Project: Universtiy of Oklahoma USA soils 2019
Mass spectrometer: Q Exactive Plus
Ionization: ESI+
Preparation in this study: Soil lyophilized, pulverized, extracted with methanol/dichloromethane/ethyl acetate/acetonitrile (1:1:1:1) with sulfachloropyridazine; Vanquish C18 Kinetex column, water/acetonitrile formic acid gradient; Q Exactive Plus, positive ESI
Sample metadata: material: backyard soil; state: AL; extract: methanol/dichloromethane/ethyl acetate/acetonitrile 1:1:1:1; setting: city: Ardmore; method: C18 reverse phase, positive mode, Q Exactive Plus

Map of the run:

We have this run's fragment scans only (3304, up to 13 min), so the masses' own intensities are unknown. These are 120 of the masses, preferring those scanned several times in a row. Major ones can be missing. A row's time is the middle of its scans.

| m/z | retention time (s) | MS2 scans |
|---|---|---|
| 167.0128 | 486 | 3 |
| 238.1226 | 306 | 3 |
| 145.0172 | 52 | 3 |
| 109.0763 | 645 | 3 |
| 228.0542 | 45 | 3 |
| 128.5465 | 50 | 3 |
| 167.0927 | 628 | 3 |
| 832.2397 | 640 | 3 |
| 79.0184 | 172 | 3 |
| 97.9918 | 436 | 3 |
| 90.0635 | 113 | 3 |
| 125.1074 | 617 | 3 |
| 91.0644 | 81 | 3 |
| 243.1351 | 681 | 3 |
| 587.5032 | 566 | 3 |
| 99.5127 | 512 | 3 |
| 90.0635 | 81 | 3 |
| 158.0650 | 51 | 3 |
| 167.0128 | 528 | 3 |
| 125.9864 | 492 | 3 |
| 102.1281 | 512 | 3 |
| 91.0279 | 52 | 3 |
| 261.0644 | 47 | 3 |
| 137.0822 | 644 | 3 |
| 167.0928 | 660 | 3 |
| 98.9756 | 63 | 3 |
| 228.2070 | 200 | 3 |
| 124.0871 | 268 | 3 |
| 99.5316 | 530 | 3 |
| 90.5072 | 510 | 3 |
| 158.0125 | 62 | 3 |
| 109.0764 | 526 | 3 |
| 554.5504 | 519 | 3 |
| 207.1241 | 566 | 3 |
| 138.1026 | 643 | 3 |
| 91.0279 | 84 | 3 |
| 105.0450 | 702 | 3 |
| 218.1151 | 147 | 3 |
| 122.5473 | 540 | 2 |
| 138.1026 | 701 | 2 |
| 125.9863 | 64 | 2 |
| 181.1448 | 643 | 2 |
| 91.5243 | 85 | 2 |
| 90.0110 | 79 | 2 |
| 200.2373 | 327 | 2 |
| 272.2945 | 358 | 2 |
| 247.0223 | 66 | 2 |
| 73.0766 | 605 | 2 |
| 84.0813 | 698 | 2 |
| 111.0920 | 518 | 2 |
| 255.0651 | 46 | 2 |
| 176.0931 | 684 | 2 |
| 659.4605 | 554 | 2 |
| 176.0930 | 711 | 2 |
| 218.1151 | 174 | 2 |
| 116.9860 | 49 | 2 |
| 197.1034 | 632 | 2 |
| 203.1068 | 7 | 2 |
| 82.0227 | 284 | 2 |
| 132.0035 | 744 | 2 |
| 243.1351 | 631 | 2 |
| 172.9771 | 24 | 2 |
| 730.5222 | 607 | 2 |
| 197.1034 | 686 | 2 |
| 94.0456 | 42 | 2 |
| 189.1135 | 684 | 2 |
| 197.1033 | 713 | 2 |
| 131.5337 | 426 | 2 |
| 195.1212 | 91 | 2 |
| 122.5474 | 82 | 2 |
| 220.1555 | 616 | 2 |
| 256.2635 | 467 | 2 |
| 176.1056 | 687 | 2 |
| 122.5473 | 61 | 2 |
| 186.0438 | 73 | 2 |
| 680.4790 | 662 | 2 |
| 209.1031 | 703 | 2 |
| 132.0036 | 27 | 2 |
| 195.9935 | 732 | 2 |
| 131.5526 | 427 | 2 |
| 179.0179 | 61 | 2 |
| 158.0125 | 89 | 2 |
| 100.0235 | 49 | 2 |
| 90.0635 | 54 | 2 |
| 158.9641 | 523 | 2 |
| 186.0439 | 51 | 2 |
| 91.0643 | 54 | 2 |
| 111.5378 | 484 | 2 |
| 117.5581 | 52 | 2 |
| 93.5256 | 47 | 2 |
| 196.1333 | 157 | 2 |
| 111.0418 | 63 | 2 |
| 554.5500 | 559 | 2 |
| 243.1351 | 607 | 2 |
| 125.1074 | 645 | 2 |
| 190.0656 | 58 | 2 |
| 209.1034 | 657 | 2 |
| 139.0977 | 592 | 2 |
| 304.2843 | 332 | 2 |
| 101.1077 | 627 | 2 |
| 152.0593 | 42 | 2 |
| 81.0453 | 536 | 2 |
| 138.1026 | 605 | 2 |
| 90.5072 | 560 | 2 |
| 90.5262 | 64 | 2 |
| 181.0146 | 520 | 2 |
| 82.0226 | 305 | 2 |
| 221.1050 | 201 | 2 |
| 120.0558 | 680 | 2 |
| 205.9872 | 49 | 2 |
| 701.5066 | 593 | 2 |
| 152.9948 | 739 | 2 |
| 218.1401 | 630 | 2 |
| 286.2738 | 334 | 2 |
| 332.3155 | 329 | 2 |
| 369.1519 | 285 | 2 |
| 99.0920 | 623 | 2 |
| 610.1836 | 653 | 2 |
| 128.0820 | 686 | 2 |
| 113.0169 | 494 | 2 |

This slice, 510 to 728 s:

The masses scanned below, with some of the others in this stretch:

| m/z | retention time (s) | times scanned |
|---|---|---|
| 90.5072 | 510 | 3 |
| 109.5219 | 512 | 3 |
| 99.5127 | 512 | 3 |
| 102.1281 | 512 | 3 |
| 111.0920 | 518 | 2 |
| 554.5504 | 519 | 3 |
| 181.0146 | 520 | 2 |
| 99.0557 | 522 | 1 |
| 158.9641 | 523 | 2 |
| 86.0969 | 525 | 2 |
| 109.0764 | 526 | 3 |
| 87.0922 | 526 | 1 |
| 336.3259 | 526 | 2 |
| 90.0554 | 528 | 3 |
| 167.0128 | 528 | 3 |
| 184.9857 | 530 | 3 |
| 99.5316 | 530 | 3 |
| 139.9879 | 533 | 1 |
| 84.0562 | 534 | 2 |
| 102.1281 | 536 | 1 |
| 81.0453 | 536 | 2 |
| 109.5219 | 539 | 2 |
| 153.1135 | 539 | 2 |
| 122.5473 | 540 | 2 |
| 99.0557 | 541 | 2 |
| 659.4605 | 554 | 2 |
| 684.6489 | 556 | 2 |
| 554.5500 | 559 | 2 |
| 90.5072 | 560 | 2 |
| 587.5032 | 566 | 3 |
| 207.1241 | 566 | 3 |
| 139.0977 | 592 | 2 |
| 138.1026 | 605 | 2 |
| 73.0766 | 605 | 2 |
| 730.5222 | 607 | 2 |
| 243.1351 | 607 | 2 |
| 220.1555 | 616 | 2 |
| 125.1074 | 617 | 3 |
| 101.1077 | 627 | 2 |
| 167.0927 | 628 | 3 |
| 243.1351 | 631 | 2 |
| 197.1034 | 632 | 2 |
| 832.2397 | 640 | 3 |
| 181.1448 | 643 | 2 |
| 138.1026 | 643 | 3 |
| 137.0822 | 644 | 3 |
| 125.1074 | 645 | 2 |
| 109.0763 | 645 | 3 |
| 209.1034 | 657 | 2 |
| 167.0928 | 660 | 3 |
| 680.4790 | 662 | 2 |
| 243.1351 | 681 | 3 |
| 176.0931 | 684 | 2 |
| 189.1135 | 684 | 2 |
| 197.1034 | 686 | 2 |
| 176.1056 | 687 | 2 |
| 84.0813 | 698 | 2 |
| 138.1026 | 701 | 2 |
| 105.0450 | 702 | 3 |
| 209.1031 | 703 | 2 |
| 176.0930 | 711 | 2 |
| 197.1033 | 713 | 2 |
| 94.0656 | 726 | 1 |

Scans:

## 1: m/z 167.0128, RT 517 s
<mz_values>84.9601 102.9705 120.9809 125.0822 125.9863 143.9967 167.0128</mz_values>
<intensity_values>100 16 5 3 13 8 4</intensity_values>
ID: Likely inorganic or metal-containing ion.

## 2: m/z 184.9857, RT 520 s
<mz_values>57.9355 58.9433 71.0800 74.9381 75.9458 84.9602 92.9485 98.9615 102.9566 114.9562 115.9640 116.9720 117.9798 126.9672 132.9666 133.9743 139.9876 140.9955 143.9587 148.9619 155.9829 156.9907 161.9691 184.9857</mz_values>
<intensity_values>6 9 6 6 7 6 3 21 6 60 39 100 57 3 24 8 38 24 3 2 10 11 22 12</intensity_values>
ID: Likely inorganic or metal-containing ion.

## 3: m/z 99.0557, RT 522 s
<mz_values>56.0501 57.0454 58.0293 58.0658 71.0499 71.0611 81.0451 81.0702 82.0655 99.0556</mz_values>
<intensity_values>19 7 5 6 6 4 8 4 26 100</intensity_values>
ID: Likely formula C4H6N2O ([M+H]+, ion C4H7N2O+).

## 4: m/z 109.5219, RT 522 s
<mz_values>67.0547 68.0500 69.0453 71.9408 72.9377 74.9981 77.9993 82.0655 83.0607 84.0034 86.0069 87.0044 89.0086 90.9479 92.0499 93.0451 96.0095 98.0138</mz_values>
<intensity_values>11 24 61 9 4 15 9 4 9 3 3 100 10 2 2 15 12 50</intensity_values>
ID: No annotation.

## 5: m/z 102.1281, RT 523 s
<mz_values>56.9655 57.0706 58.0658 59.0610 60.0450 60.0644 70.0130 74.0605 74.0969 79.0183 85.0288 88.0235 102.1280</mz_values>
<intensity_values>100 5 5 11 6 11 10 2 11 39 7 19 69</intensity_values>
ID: The ion is C6H16N+. A better scan would help confirm this. Some main peaks are unassigned, so the spectrum may be mixed.

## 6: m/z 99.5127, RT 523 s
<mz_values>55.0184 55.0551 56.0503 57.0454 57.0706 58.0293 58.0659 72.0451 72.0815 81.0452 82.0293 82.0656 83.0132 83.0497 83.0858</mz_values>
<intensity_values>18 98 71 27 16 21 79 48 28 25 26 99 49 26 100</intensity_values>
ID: No annotation.

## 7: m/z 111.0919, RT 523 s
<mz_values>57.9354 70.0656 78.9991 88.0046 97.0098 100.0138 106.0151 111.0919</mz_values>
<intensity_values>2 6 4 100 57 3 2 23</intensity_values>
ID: The ion is C6H11N2+. A better scan would help confirm this. Some main peaks are unassigned, so the spectrum may be mixed.

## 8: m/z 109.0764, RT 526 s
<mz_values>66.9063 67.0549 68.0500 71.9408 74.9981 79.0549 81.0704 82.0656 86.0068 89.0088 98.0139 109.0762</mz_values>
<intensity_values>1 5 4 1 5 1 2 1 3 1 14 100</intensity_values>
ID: The ion is C6H9N2+.

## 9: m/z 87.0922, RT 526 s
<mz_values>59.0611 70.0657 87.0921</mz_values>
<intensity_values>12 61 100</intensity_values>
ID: Likely formula C4H10N2 ([M+H]+, ion C4H11N2+).
Peak formulas, by exact mass:
  87.0921 = C4H11N2+ precursor
  70.0657 = C4H8N+
  59.0611 = C2H7N2+

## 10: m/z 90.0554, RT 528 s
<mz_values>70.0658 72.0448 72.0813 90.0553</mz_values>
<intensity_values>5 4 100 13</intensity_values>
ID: The ion is C3H8NO2+. Some main peaks are unassigned, so the spectrum may be mixed.

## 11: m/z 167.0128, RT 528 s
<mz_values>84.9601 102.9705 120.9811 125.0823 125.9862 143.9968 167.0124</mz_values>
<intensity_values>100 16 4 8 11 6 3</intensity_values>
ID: Likely inorganic or metal-containing ion.

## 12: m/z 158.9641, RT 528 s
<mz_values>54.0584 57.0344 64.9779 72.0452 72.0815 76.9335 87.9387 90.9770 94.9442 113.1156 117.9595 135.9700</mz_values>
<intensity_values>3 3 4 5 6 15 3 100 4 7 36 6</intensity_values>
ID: Likely salt cluster ion.

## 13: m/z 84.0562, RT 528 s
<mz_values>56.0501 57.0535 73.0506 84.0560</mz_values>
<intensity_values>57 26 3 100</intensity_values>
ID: Likely formula C3H5N3 ([M+H]+, ion C3H6N3+).

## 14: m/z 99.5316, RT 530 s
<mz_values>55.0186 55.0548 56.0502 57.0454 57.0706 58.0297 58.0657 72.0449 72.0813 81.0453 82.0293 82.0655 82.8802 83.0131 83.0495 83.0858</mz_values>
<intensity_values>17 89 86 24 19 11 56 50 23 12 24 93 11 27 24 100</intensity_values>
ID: Unknown.

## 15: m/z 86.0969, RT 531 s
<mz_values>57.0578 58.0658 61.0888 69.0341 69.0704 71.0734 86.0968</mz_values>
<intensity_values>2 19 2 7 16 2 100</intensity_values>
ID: Likely formula C5H11N ([M+H]+, ion C5H12N+).
Peak formulas, by exact mass:
  86.0968 = C5H12N+ precursor
  69.0704 = C5H9+
  58.0658 = C3H8N+
Candidates for C5H11N [M+H]+, with the chance of each:
  2-ethyl-3-methylaziridine, CCC1NC1C 0.18
  2-ethyl-2-methylaziridine, CCC1(C)CN1 0.13
  Piperidine, C1CCNCC1 0.12
  3-methylbut-3-en-2-amine, C=C(C)C(C)N 0.09
  3-methylbut-1-en-1-amine, CC(C)C=CN 0.08
  other 0.40

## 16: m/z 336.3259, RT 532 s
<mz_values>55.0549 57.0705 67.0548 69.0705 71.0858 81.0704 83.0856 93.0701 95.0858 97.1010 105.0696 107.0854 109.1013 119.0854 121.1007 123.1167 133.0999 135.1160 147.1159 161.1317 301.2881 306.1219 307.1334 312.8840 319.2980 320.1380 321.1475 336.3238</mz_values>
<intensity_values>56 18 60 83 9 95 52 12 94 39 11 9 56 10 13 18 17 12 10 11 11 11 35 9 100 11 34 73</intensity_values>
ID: The ion is C22H42NO+.
Peak formulas, by exact mass:
  336.3238 = C22H42NO+ precursor
  301.2881 = C22H37+
  123.1167 = C9H15+
  121.1007 = C9H13+
  119.0854 = C9H11+
  109.1013 = C8H13+
  107.0854 = C8H11+
  105.0696 = C8H9+
  97.1010 = C7H13+
  95.0858 = C7H11+
  93.0701 = C7H9+
  83.0856 = C6H11+
  81.0704 = C6H9+
  71.0858 = C5H11+
  69.0705 = C5H9+
  67.0548 = C5H7+
  57.0705 = C4H9+
  55.0549 = C4H7+

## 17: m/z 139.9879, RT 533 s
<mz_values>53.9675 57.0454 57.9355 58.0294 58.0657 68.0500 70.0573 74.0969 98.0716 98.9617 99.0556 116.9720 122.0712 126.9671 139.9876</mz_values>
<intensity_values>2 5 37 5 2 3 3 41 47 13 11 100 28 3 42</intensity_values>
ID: Unknown.

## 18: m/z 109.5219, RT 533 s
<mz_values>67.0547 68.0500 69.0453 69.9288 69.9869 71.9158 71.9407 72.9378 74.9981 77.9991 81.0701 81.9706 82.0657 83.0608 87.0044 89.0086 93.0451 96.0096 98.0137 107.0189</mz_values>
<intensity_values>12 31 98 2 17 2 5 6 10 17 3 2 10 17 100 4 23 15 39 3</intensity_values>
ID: No confident match or formula.

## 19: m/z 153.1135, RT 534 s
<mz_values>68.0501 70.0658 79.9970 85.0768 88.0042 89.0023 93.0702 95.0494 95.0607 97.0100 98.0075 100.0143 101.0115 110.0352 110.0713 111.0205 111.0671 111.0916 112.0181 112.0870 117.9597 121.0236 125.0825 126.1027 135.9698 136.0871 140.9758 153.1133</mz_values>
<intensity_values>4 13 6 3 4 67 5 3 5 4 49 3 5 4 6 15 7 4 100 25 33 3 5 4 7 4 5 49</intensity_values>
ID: Tentative composition C7H13N4+. Some main peaks are unassigned, so the spectrum may be mixed.

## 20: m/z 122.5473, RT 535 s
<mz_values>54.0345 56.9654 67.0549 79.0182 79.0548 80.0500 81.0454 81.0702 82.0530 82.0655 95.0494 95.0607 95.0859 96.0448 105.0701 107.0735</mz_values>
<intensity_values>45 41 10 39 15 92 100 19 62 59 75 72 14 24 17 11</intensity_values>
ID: Not annotated.

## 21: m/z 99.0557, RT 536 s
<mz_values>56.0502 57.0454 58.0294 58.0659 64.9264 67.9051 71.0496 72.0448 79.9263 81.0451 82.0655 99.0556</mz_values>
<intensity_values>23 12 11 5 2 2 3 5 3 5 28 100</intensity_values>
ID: The ion is C4H7N2O+.
Peak formulas, by exact mass:
  99.0556 = C4H7N2O+ precursor
  81.0451 = C4H5N2+
  72.0448 = C3H6NO+
  58.0294 = C2H4NO+
  57.0454 = C2H5N2+
  56.0502 = C3H6N+

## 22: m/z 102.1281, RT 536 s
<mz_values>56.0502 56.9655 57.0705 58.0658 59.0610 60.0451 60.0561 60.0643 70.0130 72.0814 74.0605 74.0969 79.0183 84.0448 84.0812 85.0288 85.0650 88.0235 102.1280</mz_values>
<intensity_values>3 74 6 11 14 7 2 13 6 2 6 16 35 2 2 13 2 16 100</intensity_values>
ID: Tentative composition C6H16N+. Some main peaks are unassigned, so the spectrum may be mixed.

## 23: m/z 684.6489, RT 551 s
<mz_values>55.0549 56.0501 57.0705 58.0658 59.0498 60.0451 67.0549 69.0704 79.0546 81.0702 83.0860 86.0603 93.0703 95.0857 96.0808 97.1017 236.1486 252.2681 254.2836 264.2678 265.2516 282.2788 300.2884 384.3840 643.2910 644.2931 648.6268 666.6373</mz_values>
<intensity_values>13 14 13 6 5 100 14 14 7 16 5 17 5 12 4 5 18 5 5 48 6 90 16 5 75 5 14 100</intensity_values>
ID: The ion is C42H86NO5+. Likely class: Sphingolipids.
Peak formulas, by exact mass:
  384.3840 = C24H50NO2+
  282.2788 = C18H36NO+
  254.2836 = C17H36N+
  252.2681 = C17H34N+
  236.1486 = C10H22NO5+
  97.1017 = C7H13+
  96.0808 = C6H10N+
  95.0857 = C7H11+
  93.0703 = C7H9+
  86.0603 = C4H8NO+
  83.0860 = C6H11+
  81.0702 = C6H9+
  79.0546 = C6H7+
  69.0704 = C5H9+
  67.0549 = C5H7+
  60.0451 = C2H6NO+
  59.0498 = C3H7O+
  58.0658 = C3H8N+
  57.0705 = C4H9+
  56.0501 = C3H6N+
  55.0549 = C4H7+

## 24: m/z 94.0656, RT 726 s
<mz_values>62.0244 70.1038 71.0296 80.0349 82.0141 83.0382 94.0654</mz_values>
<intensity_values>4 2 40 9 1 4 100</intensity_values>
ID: Tentative composition C6H8N+. May be an in-source fragment.

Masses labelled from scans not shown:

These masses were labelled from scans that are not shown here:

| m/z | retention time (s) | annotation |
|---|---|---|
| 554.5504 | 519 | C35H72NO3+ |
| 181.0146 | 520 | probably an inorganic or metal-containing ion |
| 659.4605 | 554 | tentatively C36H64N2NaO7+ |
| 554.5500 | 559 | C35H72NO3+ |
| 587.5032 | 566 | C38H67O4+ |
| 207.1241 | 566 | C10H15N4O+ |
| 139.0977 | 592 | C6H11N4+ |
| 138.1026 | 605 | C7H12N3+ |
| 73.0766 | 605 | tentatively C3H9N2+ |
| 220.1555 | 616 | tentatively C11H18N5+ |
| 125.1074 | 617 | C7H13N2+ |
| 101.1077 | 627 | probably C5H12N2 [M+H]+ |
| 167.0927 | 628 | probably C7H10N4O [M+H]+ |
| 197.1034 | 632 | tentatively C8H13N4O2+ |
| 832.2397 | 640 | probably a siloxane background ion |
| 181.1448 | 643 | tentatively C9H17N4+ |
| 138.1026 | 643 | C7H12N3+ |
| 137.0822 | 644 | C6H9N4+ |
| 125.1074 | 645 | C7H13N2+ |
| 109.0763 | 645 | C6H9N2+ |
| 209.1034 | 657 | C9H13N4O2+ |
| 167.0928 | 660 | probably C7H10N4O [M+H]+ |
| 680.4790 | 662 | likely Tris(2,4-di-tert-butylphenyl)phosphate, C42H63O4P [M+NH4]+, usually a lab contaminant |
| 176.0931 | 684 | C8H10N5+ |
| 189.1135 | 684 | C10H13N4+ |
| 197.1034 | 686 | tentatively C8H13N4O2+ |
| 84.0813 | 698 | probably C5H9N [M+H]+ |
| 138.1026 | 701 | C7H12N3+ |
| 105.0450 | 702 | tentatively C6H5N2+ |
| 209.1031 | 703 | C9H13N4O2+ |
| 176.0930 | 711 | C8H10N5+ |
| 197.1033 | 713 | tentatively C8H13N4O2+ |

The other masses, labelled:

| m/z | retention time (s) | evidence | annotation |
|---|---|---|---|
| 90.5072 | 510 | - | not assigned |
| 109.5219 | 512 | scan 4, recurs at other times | not assigned (perhaps background, or a peak's tail) |
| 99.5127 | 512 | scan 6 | not assigned |
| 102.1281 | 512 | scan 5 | probably C6H16N+ (the spectrum may be mixed) |
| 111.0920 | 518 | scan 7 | probably C6H11N2+ (the spectrum may be mixed) |
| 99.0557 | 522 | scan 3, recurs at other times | probably C4H6N2O [M+H]+ (perhaps background, or a peak's tail) |
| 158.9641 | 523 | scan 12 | probably a salt cluster ion |
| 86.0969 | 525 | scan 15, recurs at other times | probably C5H11N [M+H]+ (perhaps background, or a peak's tail) |
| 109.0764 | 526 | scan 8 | probably C6H9N2+ |
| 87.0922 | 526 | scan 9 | probably C4H10N2 [M+H]+ |
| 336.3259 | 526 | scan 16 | C22H42NO+ |
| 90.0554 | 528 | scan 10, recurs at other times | probably C3H8NO2+ (the spectrum may be mixed) (perhaps background, or a peak's tail) |
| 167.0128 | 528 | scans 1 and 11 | probably an inorganic or metal-containing ion |
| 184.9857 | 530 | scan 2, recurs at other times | probably an inorganic or metal-containing ion (perhaps background, or a peak's tail) |
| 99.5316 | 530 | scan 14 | not assigned |
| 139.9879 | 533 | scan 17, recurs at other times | not assigned (perhaps background, or a peak's tail) |
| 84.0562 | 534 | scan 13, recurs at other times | probably C3H5N3 [M+H]+ (perhaps background, or a peak's tail) |
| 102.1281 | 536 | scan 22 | tentatively C6H16N+ (the spectrum may be mixed) |
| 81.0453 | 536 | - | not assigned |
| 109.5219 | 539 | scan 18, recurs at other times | not assigned (perhaps background, or a peak's tail) |
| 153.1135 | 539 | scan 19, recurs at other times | tentatively C7H13N4+ (the spectrum may be mixed) (perhaps background, or a peak's tail) |
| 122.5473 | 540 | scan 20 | not assigned |
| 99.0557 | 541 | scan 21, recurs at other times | C4H7N2O+ (perhaps background, or a peak's tail) |
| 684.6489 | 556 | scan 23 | C42H86NO5+ |
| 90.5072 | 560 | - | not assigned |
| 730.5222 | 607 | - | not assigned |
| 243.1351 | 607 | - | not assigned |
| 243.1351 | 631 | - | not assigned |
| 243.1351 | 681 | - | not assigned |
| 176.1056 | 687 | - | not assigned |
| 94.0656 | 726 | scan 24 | tentatively C6H8N+ |